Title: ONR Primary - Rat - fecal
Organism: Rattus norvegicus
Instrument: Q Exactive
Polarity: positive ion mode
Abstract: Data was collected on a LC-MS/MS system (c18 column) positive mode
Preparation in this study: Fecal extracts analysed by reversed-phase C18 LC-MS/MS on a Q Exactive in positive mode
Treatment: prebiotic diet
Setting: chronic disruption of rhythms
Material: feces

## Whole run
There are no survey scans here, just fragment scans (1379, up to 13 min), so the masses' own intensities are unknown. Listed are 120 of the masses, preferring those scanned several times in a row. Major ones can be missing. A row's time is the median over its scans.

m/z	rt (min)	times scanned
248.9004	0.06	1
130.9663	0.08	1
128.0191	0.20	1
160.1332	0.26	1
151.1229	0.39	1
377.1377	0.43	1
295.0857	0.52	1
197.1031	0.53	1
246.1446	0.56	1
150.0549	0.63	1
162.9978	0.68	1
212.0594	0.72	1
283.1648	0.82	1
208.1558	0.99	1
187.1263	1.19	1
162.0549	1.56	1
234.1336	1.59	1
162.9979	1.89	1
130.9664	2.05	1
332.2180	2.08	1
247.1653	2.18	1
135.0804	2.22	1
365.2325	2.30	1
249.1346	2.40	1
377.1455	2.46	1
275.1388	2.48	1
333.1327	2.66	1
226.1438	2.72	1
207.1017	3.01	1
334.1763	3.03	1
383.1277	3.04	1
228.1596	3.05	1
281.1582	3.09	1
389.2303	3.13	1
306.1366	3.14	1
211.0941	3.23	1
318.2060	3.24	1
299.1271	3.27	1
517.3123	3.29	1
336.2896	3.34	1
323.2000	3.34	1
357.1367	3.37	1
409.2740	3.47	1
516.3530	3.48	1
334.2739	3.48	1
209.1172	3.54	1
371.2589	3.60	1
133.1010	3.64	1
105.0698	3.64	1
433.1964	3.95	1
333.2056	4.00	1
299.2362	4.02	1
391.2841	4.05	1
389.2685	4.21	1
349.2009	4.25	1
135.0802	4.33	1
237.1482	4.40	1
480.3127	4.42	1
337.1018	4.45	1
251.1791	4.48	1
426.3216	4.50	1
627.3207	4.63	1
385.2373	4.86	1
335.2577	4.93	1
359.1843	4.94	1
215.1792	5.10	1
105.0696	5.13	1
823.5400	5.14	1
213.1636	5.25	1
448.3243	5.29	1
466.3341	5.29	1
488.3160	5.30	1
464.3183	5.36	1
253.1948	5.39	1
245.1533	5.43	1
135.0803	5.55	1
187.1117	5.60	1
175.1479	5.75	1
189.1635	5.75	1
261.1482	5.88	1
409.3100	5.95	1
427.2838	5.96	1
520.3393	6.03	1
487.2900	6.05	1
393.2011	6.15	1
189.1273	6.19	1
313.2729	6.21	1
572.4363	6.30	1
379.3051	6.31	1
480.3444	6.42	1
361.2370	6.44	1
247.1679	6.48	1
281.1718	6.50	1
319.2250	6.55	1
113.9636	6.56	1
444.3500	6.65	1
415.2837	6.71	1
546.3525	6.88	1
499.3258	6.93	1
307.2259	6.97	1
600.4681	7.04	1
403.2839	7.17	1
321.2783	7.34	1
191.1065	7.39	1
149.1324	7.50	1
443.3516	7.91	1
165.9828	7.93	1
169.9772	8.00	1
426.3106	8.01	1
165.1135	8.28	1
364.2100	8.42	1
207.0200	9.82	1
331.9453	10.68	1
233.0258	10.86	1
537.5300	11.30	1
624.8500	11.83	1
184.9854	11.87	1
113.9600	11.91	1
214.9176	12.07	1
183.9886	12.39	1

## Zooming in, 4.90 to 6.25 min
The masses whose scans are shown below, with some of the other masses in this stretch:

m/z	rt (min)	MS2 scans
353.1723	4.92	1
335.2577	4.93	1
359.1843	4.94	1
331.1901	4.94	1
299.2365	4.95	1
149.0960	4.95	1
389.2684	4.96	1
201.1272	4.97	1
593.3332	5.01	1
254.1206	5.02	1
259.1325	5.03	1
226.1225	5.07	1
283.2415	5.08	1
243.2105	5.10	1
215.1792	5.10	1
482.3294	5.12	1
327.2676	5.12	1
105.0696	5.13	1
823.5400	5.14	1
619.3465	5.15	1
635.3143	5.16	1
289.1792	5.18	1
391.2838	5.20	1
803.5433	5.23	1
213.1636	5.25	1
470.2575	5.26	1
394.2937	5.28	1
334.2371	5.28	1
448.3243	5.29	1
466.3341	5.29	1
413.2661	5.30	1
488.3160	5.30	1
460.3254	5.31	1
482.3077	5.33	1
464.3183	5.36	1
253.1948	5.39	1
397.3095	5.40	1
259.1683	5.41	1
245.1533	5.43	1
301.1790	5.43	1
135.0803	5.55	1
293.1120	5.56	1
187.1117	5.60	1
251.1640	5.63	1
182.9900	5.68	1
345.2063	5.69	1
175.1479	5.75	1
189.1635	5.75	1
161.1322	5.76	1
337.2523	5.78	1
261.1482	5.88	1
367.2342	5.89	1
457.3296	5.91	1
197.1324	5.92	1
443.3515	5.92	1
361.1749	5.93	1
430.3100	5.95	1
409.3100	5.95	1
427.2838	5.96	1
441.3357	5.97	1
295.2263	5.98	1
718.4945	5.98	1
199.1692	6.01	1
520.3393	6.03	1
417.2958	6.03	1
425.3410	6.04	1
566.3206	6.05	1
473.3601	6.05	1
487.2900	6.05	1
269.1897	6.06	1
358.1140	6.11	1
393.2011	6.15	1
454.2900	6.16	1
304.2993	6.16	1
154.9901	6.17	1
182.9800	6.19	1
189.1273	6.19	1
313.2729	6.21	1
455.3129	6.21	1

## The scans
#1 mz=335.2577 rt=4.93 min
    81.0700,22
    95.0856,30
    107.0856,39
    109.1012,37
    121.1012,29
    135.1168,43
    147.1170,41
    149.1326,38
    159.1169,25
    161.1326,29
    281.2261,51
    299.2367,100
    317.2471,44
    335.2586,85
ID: Tentative: 11-Keto-pregnanediol (C21H34O3, [M+H]+), CC(O)C1CCC2C3CCC4CC(O)CCC4(C)C3C(=O)CC12C, or a close isomer. Compound class: Lipids and lipid-like molecules > Steroids and steroid derivatives.
Peak formulas, by exact mass: 335.2586 precursor | 317.2471 C21H33O2+ (H2O lost) | 299.2367 C21H31O+ (2 H2O lost) | 281.2261 C21H29+ (3 H2O lost) | 161.1326 C12H17+ | 159.1169 C12H15+ | 149.1326 C11H17+ | 147.1170 C11H15+ | 135.1168 C10H15+ | 121.1012 C9H13+ | 109.1012 C8H13+ | 107.0856 C8H11+ | 95.0856 C7H11+

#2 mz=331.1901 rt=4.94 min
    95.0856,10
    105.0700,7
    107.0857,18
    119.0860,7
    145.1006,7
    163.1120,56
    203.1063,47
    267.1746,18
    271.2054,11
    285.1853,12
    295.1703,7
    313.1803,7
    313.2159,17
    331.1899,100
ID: Composition C20H27O4+; not identified further. Estimated probability 1.00.
Peak formulas, by exact mass: 331.1899 precursor | 313.1803 C20H25O3+ (H2O lost) | 295.1703 C20H23O2+ (2 H2O lost) | 285.1853 C19H25O2+ (CH2O2 lost) | 267.1746 C19H23O+ (CH2O2 + H2O lost) | 203.1063 C13H15O2+ | 163.1120 C11H15O+ | 145.1006 C11H13+ | 119.0860 C9H11+ | 107.0857 C8H11+ | 105.0700 C8H9+ | 95.0856 C7H11+

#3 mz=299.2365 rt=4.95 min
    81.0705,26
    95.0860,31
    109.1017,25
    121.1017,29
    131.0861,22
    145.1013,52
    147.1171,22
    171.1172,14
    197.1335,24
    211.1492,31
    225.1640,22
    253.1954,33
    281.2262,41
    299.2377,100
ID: Appears at about the same time as scan 1, and together they fit one molecule, C21H34O3, as [M+H]+ there and [M+H-2H2O]+ here. The ion is then C21H31O+.
Peak formulas, by exact mass: 299.2377 precursor | 281.2262 C21H29+ (H2O lost) | 253.1954 C19H25+ (C2H6O lost) | 225.1640 C17H21+ (C4H10O lost) | 211.1492 C16H19+ (C5H12O lost) | 197.1335 C15H17+ | 171.1172 C13H15+ | 147.1171 C11H15+ | 145.1013 C11H13+ | 131.0861 C10H11+ | 121.1017 C9H13+ | 109.1017 C8H13+ | 95.0860 C7H11+ | 81.0705 C6H9+

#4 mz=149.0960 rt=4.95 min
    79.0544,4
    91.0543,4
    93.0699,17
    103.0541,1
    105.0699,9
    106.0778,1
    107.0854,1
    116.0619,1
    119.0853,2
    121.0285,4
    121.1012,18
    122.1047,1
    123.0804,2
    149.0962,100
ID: Composition C10H13O+; not identified further. Estimated probability 1.00.
Peak formulas, by exact mass: 149.0962 precursor | 123.0804 C8H11O+ (C2H2 lost) | 121.1012 C9H13+ (CO lost) | 119.0853 C9H11+ (CH2O lost) | 107.0854 C8H11+ (C2H2O lost) | 105.0699 C8H9+ (C2H4O lost) | 103.0541 C8H7+ (C2H6O lost) | 93.0699 C7H9+ (C3H4O lost) | 91.0543 C7H7+ (C3H6O lost) | 79.0544 C6H7+ (C4H6O lost)

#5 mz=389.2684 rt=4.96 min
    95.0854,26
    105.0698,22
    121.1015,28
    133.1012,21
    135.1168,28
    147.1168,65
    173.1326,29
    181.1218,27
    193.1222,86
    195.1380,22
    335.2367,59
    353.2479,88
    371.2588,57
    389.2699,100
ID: Composition C24H37O4+; not identified further. Estimated probability 1.00. Class: Steroids and steroid derivatives.
Peak formulas, by exact mass: 389.2699 precursor | 371.2588 C24H35O3+ (H2O lost) | 353.2479 C24H33O2+ (2 H2O lost) | 335.2367 C24H31O+ (3 H2O lost) | 195.1380 C12H19O2+ | 193.1222 C12H17O2+ | 181.1218 C11H17O2+ | 173.1326 C13H17+ | 147.1168 C11H15+ | 135.1168 C10H15+ | 133.1012 C10H13+ | 121.1015 C9H13+ | 105.0698 C8H9+ | 95.0854 C7H11+

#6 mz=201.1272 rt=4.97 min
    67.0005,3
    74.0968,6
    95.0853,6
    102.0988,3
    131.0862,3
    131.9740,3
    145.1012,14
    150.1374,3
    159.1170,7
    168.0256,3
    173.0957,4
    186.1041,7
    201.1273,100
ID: Composition C14H17O+; not identified further. Estimated probability 0.90.
Peak formulas, by exact mass: 201.1273 precursor | 186.1041 C13H14O+• | 173.0957 C12H13O+ (C2H4 lost) | 159.1170 C12H15+ (C2H2O lost) | 145.1012 C11H13+ (C3H4O lost) | 131.0862 C10H11+ (C4H6O lost) | 95.0853 C7H11+

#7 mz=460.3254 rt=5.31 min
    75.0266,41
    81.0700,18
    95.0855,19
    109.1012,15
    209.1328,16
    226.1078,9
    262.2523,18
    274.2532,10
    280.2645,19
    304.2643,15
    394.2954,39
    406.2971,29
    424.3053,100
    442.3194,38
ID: Neutral losses: 2 H2O to 424.3053. By mass alone: 109.1012 C8H13+, 95.0855 C7H11+, 81.0700 C6H9+. No formula scored well. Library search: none.

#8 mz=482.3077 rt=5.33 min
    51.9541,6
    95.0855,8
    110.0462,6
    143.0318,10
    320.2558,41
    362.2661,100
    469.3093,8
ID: Neutral losses: C6H10O5 to 320.2558. By mass alone: 95.0855 C7H11+. Tentative formulas, best first: C24H45NNaO7+, score 0.10. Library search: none.

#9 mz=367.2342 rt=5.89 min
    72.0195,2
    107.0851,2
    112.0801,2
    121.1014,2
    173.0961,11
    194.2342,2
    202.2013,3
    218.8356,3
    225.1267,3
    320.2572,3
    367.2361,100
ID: C21H32N2NaO2+; most likely C21H32N2O2 as [M+Na]+. No structure assigned. This ion alone may not settle the call. Estimated probability 0.76.
Peak formulas, by exact mass: 367.2361 precursor | 225.1267 C16H17O+ | 173.0961 C12H13O+ | 121.1014 C9H13+ | 107.0851 C8H11+

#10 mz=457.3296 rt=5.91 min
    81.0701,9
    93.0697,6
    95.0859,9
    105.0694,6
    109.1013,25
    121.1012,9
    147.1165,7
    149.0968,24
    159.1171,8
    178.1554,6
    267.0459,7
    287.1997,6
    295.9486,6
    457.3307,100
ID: Best ion formula, uncertain: C29H45O4+. This scan alone may not settle the call. Estimated probability 0.75.
Peak formulas, by exact mass: 457.3307 precursor | 287.1997 C19H27O2+ | 159.1171 C12H15+ | 149.0968 C10H13O+ | 147.1165 C11H15+ | 121.1012 C9H13+ | 109.1013 C8H13+ | 105.0694 C8H9+ | 95.0859 C7H11+ | 93.0697 C7H9+ | 81.0701 C6H9+

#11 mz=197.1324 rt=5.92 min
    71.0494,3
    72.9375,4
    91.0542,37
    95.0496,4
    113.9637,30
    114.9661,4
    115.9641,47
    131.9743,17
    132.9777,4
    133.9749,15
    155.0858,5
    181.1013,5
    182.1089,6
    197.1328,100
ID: Best ion formula, uncertain: C15H17+. This scan alone may not settle the call.

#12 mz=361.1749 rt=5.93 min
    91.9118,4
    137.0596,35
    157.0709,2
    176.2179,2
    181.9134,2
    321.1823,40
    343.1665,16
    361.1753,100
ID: Tentative formulas, best first: C19H25N2O5+, score 0.78. Top candidate: [M+H]+ of C19H24N2O5. Assuming C19H25N2O5+: peaks explained: 343.1665 C19H23N2O4+, 137.0596 C8H9O2+. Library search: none.

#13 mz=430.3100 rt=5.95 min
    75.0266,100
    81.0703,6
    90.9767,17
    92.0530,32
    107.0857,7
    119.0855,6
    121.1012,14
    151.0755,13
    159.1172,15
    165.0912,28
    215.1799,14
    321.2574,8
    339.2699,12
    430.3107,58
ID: By mass alone: 159.1172 C12H15+, 121.1012 C9H13+, 119.0855 C9H11+, 107.0857 C8H11+, 81.0703 C6H9+. Tentative formulas, best first: C22H44N3O3S+, score 0.12. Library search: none.

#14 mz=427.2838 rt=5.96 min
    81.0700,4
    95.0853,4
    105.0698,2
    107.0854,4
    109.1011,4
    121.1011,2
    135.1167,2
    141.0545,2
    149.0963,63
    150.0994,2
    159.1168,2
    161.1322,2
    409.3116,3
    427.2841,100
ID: Best ion formula, uncertain: C27H39O4+. Estimated probability 0.73.
Peak formulas, by exact mass: 427.2841 precursor | 149.0963 C10H13O+ | 109.1011 C8H13+ | 107.0854 C8H11+ | 95.0853 C7H11+ | 81.0700 C6H9+

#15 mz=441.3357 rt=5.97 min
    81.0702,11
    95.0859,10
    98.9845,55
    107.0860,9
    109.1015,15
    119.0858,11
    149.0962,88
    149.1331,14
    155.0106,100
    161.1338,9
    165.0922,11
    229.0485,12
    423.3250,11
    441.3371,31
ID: Composition C29H45O3+; not identified further. This scan alone may not settle the call.

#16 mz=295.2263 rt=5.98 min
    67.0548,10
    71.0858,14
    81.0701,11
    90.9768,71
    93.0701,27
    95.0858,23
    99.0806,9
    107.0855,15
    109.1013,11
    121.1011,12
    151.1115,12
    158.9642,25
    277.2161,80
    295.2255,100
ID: C18H31O3+; most likely C18H30O3 as [M+H]+. No structure assigned. Estimated probability 0.80.
Peak formulas, by exact mass: 295.2255 precursor | 277.2161 C18H29O2+ (H2O lost) | 151.1115 C10H15O+ | 121.1011 C9H13+ | 109.1013 C8H13+ | 107.0855 C8H11+ | 99.0806 C6H11O+ | 95.0858 C7H11+ | 93.0701 C7H9+ | 81.0701 C6H9+ | 71.0858 C5H11+ | 67.0548 C5H7+

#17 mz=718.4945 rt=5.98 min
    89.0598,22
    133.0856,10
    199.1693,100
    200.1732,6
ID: Tentatively CCCCCCCCCC(=O)OCCOCCOCCOCCOCCOCCOCCOCCOCCOCCOCCOCCO (C34H68O14, [M+NH4]+). Estimated probability 0.62. Class: Fatty Acyls.
Ranked candidates for C34H68O14 [M+NH4]+: CCCCCCCCCC(=O)OCCOCCOCCOCCOCCOCCOCCOCCOCCOCCOCCOCCO: 0.62 | something else: 0.38
Peak formulas, by exact mass: 199.1693 C12H23O2+ | 133.0856 C6H13O3+ | 89.0598 C4H9O2+

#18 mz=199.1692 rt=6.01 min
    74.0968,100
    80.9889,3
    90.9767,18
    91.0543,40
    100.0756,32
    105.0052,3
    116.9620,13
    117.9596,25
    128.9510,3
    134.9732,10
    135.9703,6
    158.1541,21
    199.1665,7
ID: C12H23O2+; most likely C12H22O2 as [M+H]+. No structure assigned. Some main peaks are unassigned, so the spectrum may be mixed.

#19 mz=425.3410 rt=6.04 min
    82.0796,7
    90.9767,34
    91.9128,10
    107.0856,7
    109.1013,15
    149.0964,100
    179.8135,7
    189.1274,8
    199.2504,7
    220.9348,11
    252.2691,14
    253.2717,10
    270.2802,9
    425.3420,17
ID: Best ion formula, uncertain: C29H45O2+. This scan alone may not settle the call. Estimated probability 0.77.
Peak formulas, by exact mass: 425.3420 precursor | 189.1274 C13H17O+ | 149.0964 C10H13O+ | 109.1013 C8H13+ | 107.0856 C8H11+

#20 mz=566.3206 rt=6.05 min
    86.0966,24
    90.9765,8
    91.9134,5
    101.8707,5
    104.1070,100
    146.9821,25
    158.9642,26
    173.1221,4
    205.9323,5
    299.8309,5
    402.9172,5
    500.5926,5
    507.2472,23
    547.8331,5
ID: Tentatively the lipid LPC 20:4 (C28H50NO7P, [M+Na]+). This ion alone may not settle the call. Estimated probability 0.54.
Peak formulas, by exact mass: 507.2472 C25H41NaO7P+ (C3H9N lost) | 146.9821 C2H5NaO4P+ | 104.1070 C5H14NO+ | 86.0966 C5H12N+

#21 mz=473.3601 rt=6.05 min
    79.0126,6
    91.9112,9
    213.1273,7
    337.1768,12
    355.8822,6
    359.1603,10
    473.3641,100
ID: Best ion formula, uncertain: C30H49O4+. This scan alone may not settle the call.

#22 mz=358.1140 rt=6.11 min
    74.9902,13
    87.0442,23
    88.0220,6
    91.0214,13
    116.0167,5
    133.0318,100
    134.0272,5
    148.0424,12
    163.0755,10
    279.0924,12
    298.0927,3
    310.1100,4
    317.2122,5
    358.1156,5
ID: Best ion formula, uncertain: C16H24NO4S2+. Estimated probability 0.54.
Peak formulas, by exact mass: 358.1156 precursor | 279.0924 C14H17NO3S+• | 163.0755 C10H11O2+ | 148.0424 C5H10NO2S+ | 134.0272 C4H8NO2S+ | 133.0318 C5H9O2S+ | 116.0167 C4H6NOS+ | 91.0214 C3H7OS+ | 88.0220 C3H6NS+ | 87.0442 C4H7O2+ | 74.9902 C2H3OS+

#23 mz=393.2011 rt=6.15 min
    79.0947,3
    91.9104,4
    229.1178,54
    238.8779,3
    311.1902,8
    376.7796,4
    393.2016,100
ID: Best ion formula, uncertain: C20H29N2O6+. This scan alone may not settle the call. Estimated probability 0.86.
Peak formulas, by exact mass: 393.2016 precursor | 229.1178 C10H17N2O4+

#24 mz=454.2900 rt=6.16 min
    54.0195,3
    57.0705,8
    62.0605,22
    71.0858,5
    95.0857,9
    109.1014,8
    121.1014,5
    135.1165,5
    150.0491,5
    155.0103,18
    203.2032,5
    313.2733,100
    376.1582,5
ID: Likely the lipid LPE 16:0 (C21H44NO7P, [M+H]+). Estimated probability 0.89.
Peak formulas, by exact mass: 313.2733 C19H37O3+ | 155.0103 C3H8O5P+ | 135.1165 C10H15+ | 121.1014 C9H13+ | 109.1014 C8H13+ | 95.0857 C7H11+ | 71.0858 C5H11+ | 62.0605 C2H8NO+ | 57.0705 C4H9+

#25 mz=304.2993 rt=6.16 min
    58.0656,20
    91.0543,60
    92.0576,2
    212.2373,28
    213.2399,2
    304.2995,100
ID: Likely Benzododecinium, CCCCCCCCCCCC[N+](C)(C)Cc1ccccc1 or a close isomer (C21H38N, [M]+). Estimated probability 0.82. Class: Benzene and substituted derivatives.
Peak formulas, by exact mass: 304.2995 precursor | 212.2373 C14H30N+ (C7H8 lost) | 91.0543 C7H7+ | 58.0656 C3H8N+

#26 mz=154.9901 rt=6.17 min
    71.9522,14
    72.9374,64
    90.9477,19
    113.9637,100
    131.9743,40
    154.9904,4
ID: Reads as inorganic or metal-containing ion. Estimated probability 0.80.

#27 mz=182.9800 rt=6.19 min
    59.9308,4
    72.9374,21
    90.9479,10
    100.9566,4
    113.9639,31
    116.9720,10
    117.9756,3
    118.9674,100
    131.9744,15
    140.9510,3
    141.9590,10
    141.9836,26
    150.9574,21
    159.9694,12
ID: Reads as inorganic or metal-containing ion. Estimated probability 0.80.

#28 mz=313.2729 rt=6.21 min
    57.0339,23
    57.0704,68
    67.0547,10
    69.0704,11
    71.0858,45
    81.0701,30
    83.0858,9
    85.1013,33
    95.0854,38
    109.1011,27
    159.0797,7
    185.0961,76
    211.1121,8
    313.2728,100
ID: Composition C19H37O3+; not identified further. Estimated probability 0.96. Class: Glycerolipids.
Peak formulas, by exact mass: 313.2728 precursor | 109.1011 C8H13+ | 95.0854 C7H11+ | 85.1013 C6H13+ | 83.0858 C6H11+ | 81.0701 C6H9+ | 71.0858 C5H11+ | 69.0704 C5H9+ | 67.0547 C5H7+ | 57.0704 C4H9+ | 57.0339 C3H5O+

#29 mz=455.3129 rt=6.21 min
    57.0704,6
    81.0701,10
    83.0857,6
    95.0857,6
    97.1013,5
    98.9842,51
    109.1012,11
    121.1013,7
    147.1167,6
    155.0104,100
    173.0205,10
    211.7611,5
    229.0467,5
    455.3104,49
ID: Best ion formula, uncertain: C27H44NaO4+. This scan alone may not settle the call. Estimated probability 0.69.
Peak formulas, by exact mass: 455.3104 precursor | 229.0467 C11H10NaO4+ | 173.0205 C8H6NaO3+ | 147.1167 C11H15+ | 121.1013 C9H13+ | 109.1012 C8H13+ | 97.1013 C7H13+ | 95.0857 C7H11+ | 83.0857 C6H11+ | 81.0701 C6H9+ | 57.0704 C4H9+

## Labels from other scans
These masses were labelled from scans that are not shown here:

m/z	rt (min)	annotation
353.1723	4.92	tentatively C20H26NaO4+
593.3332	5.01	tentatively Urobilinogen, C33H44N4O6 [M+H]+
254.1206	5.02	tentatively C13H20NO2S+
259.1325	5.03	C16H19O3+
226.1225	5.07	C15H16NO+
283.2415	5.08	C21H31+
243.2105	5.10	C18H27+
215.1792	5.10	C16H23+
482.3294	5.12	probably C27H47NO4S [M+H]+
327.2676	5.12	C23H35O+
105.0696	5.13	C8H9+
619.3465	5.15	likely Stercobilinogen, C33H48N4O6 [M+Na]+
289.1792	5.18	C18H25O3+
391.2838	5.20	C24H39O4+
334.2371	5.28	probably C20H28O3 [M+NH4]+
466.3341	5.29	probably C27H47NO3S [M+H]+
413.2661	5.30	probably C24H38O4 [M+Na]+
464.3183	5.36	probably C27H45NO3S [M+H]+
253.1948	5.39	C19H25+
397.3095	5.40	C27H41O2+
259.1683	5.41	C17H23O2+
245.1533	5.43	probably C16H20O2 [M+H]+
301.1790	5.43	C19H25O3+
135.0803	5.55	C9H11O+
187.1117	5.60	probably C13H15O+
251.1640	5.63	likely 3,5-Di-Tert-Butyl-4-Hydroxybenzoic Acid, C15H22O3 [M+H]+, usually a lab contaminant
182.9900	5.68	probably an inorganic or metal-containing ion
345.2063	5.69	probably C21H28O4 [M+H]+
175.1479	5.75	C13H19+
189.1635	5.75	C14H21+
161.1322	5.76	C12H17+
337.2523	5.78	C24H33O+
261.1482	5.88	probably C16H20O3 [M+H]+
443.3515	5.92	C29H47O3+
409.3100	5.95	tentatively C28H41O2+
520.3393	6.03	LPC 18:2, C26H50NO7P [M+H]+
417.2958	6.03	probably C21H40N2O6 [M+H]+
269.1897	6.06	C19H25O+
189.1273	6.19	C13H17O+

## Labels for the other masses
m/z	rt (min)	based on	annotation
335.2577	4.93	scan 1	tentatively 11-Keto-pregnanediol or an isomer, C21H34O3 [M+H]+
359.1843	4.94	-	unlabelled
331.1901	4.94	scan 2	C20H27O4+
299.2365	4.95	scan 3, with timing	probably [M+H-2H2O]+ of the molecule that gives 335.2577 (tentatively 11-Keto-pregnanediol or an isomer)
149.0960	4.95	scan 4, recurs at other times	C10H13O+ (perhaps background, or a peak's tail)
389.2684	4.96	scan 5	C24H37O4+
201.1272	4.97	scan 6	C14H17O+
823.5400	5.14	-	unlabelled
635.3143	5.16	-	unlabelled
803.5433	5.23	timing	probably [2M+Na]+ of the molecule that gives 413.2661 (C24H38O4)
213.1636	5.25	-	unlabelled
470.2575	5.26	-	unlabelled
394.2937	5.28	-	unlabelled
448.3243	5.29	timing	probably [M+H-H2O]+ of the molecule that gives 466.3341 (C27H47NO3S)
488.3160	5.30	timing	probably [M+Na]+ of the molecule that gives 466.3341 (C27H47NO3S)
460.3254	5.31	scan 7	unlabelled
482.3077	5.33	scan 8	unlabelled
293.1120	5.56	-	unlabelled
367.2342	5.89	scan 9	probably C21H32N2O2 [M+Na]+
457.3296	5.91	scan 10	tentatively C29H45O4+
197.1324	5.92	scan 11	tentatively C15H17+
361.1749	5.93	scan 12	unlabelled
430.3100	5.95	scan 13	unlabelled
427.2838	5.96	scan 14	tentatively C27H39O4+
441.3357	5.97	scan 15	probably C29H45O3+
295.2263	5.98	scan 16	probably C18H30O3 [M+H]+
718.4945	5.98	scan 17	tentatively CCCCCCCCCC(=O)OCCOCCOCCOCCOCCOCCOCCOCCOCCOCCOCCOCCO, C34H68O14 [M+NH4]+, usually a lab contaminant
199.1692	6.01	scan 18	probably C12H22O2 [M+H]+ (the spectrum may be mixed)
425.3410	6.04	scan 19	tentatively C29H45O2+
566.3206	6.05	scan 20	tentatively LPC 20:4, C28H50NO7P [M+Na]+
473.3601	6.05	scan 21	tentatively C30H49O4+
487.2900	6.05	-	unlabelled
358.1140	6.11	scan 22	tentatively C16H24NO4S2+
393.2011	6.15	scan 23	tentatively C20H29N2O6+
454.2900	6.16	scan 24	likely LPE 16:0, C21H44NO7P [M+H]+
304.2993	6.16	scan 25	likely Benzododecinium or an isomer, C21H38N [M]+, usually a lab contaminant
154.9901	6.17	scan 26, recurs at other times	probably an inorganic or metal-containing ion (perhaps background, or a peak's tail)
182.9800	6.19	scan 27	probably an inorganic or metal-containing ion
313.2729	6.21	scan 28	C19H37O3+
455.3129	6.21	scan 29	tentatively C27H44NaO4+

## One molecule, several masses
- At 4.93 min, 2 masses probably come from one molecule, tentatively 11-Keto-pregnanediol or an isomer (C21H34O3): 335.2577 [M+H]+ and 299.2365 [M+H-2H2O]+.
- At 5.29 min, 3 masses probably come from one molecule, C27H47NO3S: 466.3341 [M+H]+, 488.3160 [M+Na]+ and 448.3243 [M+H-H2O]+.
- At 5.30 min, 2 masses probably come from one molecule, C24H38O4: 413.2661 [M+Na]+ and 803.5433 [2M+Na]+.